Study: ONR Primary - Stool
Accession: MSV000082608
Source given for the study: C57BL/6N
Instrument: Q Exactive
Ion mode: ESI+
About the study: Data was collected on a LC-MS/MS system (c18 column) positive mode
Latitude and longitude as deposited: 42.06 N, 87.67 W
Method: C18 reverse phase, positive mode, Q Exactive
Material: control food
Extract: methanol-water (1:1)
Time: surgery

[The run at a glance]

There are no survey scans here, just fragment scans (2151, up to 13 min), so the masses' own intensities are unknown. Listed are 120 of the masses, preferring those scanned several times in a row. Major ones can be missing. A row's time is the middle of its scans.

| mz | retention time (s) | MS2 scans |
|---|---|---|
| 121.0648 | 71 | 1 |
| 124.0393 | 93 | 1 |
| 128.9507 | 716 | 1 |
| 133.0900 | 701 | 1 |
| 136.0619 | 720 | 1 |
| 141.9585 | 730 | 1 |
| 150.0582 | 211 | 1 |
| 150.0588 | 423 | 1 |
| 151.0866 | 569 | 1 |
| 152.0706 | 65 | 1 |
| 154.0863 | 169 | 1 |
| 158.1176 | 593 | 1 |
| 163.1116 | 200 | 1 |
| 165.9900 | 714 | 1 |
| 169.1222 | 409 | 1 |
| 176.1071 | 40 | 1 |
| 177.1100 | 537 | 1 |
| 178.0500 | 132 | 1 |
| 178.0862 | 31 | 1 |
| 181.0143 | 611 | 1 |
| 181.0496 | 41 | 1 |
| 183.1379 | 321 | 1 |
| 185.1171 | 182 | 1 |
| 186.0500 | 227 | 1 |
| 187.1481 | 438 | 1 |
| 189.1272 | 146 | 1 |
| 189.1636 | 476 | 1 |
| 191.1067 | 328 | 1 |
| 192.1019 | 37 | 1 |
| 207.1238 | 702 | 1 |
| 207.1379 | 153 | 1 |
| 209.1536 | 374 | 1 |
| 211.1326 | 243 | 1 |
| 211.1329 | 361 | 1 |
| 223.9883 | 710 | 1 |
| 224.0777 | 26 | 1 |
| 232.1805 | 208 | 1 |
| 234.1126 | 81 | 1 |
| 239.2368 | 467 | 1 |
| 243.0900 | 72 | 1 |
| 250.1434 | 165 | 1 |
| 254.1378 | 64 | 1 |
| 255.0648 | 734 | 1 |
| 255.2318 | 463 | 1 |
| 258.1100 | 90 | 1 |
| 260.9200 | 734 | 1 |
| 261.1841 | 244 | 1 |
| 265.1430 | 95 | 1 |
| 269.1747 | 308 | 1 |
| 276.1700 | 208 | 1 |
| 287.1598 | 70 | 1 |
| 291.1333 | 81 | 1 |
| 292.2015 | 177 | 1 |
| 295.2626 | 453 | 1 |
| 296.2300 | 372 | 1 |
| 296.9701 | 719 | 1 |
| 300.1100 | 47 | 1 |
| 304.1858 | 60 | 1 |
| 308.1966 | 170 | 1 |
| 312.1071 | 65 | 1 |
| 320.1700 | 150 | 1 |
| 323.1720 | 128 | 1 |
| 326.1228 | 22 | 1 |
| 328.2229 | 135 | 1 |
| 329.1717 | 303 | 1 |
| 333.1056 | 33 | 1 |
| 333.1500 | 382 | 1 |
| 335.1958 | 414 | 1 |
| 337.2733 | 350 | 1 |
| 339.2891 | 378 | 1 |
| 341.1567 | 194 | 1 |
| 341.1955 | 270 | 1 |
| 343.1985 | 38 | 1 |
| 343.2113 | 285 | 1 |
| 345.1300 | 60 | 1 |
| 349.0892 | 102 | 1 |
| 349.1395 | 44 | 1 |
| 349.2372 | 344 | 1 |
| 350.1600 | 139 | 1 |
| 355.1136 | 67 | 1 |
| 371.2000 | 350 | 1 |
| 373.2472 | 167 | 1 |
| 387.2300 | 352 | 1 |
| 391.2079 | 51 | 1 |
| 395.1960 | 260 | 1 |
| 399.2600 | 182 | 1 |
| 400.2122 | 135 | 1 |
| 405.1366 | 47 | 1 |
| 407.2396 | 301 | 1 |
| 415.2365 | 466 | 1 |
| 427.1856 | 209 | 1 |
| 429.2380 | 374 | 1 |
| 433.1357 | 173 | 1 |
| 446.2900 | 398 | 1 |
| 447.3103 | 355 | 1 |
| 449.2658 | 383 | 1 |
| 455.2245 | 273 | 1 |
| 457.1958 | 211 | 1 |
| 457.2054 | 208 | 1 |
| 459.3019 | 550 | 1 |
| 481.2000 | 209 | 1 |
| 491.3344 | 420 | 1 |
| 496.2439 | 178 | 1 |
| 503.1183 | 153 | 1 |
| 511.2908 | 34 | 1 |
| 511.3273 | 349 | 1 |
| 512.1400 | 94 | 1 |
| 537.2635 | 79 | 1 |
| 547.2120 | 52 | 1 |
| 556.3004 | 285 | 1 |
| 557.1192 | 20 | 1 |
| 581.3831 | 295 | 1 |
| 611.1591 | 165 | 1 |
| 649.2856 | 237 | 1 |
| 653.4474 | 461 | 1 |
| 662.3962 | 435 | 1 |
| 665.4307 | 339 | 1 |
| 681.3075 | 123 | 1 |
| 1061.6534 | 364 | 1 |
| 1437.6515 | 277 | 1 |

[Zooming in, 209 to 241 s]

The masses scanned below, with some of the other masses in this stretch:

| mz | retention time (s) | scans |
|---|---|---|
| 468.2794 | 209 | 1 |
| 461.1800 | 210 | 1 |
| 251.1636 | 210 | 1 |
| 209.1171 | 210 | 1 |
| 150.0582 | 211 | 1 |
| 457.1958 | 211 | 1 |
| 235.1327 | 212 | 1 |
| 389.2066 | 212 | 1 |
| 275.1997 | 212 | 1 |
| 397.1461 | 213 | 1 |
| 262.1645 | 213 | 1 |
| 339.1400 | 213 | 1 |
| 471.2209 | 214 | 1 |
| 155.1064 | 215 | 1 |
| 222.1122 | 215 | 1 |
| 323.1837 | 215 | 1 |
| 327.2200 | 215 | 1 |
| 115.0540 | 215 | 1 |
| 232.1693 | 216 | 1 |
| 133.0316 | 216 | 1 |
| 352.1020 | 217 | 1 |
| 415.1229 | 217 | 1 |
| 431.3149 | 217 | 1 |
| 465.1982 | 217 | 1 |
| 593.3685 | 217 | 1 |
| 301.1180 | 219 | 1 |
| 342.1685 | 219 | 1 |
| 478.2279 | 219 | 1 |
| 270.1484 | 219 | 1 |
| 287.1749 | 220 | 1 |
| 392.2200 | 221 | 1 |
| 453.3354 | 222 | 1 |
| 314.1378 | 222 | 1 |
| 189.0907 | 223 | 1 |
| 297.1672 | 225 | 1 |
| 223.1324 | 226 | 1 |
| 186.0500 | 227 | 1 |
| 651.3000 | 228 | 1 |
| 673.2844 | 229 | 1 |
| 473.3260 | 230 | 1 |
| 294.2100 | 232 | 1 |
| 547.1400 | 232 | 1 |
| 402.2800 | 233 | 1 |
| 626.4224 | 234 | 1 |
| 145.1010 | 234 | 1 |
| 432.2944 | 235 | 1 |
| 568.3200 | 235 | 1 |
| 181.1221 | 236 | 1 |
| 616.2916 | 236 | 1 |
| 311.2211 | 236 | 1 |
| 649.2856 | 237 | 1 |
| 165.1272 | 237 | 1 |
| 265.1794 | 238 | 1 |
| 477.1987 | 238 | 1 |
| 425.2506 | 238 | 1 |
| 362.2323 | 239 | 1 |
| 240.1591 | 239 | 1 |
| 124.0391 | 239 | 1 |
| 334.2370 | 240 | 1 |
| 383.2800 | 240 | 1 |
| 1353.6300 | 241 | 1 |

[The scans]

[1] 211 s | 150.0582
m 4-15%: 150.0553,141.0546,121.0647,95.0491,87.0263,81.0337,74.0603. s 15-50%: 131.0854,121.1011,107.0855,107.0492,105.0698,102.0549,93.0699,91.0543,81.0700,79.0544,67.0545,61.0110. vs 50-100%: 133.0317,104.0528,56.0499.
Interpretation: Methionine, CSCCC(N)C(=O)O; C5H11NO2S, [M+H]+. No standard was run. Estimated probability 0.97. Class: Carboxylic acids and derivatives.
Structure candidates for C5H11NO2S [M+H]+, most likely first:
Methionine, CSCCC(N)C(=O)O (97%)
other (3%)

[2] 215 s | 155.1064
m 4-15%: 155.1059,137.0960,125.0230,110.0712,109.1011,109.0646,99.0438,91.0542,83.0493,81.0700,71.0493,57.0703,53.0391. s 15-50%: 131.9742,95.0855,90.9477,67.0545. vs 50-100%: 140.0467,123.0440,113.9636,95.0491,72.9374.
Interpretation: C9H15O2+; most likely C9H14O2 as [M+H]+. No structure assigned. Some main peaks are unassigned, so the spectrum may be mixed.

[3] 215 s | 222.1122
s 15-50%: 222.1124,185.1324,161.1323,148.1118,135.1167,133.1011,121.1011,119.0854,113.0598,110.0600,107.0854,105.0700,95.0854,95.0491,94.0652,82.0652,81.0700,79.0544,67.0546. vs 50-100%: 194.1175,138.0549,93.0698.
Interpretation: Ion formula C12H16NO3+; adduct and structure open. Estimated probability 0.96.

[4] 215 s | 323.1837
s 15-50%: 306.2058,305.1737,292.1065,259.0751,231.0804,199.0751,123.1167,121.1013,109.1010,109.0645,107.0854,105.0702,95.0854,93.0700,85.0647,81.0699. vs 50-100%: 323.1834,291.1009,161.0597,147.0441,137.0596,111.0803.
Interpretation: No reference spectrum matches. No formula scored well. Neutral losses: H2O to 305.1737. Small ions: 121.1013 C9H13+, 111.0803 C7H11O+, 109.0645 C7H9O+, 95.0854 C7H11+, 81.0699 C6H9+.

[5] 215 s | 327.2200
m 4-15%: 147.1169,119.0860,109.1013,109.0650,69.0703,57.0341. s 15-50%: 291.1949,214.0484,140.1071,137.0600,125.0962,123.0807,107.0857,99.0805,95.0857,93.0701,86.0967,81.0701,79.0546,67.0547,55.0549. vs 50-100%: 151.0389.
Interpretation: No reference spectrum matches. No formula scored well. Small ions: 140.1071 C8H14NO+, 125.0962 C8H13O+, 99.0805 C6H11O+, 95.0857 C7H11+, 81.0701 C6H9+.

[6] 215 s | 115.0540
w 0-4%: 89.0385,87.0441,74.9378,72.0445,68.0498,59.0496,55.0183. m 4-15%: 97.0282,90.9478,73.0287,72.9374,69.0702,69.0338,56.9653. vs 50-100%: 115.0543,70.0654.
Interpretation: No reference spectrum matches. No formula scored well.

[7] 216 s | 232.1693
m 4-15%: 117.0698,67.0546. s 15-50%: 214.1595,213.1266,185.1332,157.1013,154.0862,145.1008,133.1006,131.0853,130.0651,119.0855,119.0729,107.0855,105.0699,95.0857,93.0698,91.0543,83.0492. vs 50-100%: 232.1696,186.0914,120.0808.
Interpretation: Ion formula probably C15H22NO+. Estimated probability 0.70.

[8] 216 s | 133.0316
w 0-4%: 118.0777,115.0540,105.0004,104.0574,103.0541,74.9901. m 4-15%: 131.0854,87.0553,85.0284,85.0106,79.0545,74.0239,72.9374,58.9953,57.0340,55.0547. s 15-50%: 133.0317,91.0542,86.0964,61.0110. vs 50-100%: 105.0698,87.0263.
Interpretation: Appears at about the same time as scan 1, and together they fit one molecule, C5H11NO2S, as [M+H]+ there and [M+H-NH3]+ here. From this scan alone: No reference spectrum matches. No formula scored well. Neutral losses: CH2O2 to 87.0263. Small ions: 85.0284 C4H5O2+.

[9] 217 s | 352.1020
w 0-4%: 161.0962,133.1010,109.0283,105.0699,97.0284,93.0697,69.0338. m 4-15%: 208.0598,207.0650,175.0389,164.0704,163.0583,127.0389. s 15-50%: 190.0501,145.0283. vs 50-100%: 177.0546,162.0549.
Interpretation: Ion formula probably C16H18NO8+. Estimated probability 0.55.

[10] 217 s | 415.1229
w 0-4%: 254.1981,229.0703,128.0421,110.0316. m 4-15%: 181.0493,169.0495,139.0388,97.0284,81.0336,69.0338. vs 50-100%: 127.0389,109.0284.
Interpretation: Ion formula probably C18H23O11+. Estimated probability 0.80.

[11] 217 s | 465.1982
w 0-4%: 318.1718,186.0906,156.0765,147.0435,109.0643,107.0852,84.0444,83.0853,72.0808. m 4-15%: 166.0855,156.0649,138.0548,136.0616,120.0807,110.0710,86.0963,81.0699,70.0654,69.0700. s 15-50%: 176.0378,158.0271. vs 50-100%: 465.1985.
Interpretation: Ion formula probably C24H30N2NaO6+. This ion alone may not settle the call. Estimated probability 0.71.

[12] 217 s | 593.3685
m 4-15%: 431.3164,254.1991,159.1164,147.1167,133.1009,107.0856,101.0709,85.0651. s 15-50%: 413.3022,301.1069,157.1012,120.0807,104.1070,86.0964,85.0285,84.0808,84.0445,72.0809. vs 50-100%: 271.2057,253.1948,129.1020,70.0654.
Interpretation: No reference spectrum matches. No formula scored well. Small ions: 129.1020 C6H13N2O+, 86.0964 C5H12N+, 84.0808 C5H10N+, 72.0809 C4H10N+, 70.0654 C4H8N+.

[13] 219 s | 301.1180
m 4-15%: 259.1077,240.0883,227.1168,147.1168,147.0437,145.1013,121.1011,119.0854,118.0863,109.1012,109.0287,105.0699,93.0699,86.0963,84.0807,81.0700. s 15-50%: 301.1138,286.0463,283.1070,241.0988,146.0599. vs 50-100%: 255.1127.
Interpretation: Ion formula C16H17N2O4+; adduct and structure open. Estimated probability 0.93.

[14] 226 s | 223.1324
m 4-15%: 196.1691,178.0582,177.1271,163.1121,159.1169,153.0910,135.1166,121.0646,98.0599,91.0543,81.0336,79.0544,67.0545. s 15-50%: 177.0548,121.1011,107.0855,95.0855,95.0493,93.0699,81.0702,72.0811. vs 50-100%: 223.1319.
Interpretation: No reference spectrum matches. No formula scored well. Neutral losses: CH2O2 to 177.1271, C2H4O2 to 163.1121, CH2O2 + H2O to 159.1169. Small ions: 95.0855 C7H11+, 95.0493 C6H7O+, 93.0699 C7H9+, 81.0702 C6H9+, 72.0811 C4H10N+.

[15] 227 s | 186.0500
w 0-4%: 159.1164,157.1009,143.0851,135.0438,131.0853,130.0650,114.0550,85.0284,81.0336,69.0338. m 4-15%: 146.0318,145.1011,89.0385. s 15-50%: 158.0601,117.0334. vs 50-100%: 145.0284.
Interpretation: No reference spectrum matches. No formula scored well.

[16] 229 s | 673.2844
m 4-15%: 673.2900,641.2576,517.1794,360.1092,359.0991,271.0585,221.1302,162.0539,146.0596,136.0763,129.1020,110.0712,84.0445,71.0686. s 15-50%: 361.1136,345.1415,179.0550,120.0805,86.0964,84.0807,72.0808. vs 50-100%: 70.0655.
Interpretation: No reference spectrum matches. No formula scored well. Neutral losses: CH4O to 641.2576. Small ions: 120.0805 C8H10N+, 86.0964 C5H12N+, 84.0807 C5H10N+, 72.0808 C4H10N+, 70.0655 C4H8N+.

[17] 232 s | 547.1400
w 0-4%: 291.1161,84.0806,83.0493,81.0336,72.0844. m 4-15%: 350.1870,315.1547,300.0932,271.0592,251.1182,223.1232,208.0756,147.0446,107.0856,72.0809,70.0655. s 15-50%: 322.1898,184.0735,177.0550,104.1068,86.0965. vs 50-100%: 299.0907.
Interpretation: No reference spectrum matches. Candidate ion formulas, none certain: C21H27N2O15+ 0.56. Top candidate: [M+H]+ of C21H26N2O15. Small ions: 104.1068 C5H14NO+, 86.0965 C5H12N+, 70.0655 C4H8N+.

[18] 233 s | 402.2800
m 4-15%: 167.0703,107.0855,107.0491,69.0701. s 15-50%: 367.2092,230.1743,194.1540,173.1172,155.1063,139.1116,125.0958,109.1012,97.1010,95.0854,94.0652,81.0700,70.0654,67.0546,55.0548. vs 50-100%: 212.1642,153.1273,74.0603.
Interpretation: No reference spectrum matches. No formula scored well. Small ions: 173.1172 C9H17O3+, 153.1273 C10H17O+, 139.1116 C9H15O+, 97.1010 C7H13+, 74.0603 C3H8NO+.

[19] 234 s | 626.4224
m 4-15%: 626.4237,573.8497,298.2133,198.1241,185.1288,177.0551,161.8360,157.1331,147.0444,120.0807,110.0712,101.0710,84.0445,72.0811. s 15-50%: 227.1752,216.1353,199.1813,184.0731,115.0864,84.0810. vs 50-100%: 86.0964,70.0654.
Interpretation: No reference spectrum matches. No formula scored well. Small ions: 115.0864 C5H11N2O+, 86.0964 C5H12N+, 84.0810 C5H10N+, 84.0445 C4H6NO+, 70.0654 C4H8N+.

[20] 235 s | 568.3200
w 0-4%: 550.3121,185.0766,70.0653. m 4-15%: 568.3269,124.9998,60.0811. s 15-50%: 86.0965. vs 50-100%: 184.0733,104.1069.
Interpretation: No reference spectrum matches. No formula scored well. Small ions: 104.1069 C5H14NO+, 86.0965 C5H12N+, 60.0811 C3H10N+.

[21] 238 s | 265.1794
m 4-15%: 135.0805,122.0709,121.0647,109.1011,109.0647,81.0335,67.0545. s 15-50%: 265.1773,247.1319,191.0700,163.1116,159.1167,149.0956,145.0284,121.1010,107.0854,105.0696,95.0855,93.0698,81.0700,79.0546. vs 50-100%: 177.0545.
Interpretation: Ion formula C16H25O3+; adduct and structure open. Estimated probability 1.00.

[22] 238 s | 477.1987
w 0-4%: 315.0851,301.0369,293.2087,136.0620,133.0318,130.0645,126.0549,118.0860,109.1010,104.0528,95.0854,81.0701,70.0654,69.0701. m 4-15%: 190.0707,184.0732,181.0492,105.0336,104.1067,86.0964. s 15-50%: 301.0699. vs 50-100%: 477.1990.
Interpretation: C25H30N2NaO6+; most likely C25H30N2O6 as [M+Na]+. No structure assigned. This ion alone may not settle the call. Estimated probability 0.79.

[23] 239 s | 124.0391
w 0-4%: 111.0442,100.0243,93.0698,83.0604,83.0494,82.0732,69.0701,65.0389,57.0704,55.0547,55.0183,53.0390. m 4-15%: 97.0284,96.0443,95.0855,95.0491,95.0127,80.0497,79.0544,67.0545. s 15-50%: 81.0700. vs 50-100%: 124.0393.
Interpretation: C6H6NO2+; most likely C6H5NO2 as [M+H]+. No structure assigned.

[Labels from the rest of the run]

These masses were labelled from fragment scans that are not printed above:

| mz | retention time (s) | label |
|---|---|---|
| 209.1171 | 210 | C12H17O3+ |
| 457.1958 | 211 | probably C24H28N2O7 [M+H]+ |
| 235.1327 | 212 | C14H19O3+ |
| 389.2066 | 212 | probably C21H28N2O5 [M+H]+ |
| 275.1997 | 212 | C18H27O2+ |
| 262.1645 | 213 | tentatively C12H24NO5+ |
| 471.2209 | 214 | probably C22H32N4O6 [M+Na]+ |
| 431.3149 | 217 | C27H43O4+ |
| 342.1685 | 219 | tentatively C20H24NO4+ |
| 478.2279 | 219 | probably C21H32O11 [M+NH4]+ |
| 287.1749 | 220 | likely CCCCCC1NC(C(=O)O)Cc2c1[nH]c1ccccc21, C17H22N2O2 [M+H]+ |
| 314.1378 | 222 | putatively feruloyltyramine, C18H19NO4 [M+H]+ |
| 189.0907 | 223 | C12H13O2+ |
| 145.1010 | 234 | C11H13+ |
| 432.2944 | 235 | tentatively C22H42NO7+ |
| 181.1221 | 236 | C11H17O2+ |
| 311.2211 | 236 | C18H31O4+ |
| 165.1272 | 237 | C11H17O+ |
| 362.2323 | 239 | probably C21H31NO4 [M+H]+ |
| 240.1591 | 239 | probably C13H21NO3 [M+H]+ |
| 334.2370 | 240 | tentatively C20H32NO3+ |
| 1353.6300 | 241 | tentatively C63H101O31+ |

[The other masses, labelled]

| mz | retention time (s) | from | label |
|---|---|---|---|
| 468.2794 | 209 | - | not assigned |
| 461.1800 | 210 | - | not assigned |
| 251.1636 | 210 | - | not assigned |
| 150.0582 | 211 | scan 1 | Methionine, C5H11NO2S [M+H]+ |
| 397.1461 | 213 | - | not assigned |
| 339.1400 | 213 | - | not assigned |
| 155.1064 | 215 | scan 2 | probably C9H14O2 [M+H]+ (the spectrum may be mixed) |
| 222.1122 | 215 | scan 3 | C12H16NO3+ |
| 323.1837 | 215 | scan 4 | not assigned |
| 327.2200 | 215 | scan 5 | not assigned |
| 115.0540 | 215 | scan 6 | not assigned |
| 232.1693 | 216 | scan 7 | tentatively C15H22NO+ |
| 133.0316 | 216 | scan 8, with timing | probably [M+H-NH3]+ of the molecule that gives 150.0582 (Methionine) |
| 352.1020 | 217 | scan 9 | tentatively C16H18NO8+ |
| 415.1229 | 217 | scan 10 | tentatively C18H23O11+ |
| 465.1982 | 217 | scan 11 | tentatively C24H30N2NaO6+ |
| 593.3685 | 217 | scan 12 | not assigned |
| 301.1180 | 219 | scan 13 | C16H17N2O4+ |
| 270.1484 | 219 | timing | probably [M+H-NH3]+ of the molecule that gives 287.1749 (likely CCCCCC1NC(C(=O)O)Cc2c1[nH]c1ccccc21) |
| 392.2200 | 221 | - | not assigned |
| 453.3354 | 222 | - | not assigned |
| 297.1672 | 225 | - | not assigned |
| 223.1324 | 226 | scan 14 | not assigned |
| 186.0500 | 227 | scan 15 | not assigned |
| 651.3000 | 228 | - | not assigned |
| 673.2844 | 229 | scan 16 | not assigned |
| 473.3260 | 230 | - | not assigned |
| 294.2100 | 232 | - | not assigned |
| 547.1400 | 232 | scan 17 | not assigned |
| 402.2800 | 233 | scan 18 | not assigned |
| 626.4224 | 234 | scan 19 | not assigned |
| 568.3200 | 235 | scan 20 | not assigned |
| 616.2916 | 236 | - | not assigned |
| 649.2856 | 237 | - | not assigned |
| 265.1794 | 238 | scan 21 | C16H25O3+ |
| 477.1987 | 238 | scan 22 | probably C25H30N2O6 [M+Na]+ |
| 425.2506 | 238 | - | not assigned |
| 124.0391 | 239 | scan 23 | probably C6H5NO2 [M+H]+ |
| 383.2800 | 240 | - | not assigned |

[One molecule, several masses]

- At 211 s, 2 masses probably come from one molecule, Methionine (C5H11NO2S): 150.0582 [M+H]+ and 133.0316 [M+H-NH3]+.
- At 220 s, 2 masses probably come from one molecule, likely CCCCCC1NC(C(=O)O)Cc2c1[nH]c1ccccc21 (C17H22N2O2): 287.1749 [M+H]+ and 270.1484 [M+H-NH3]+.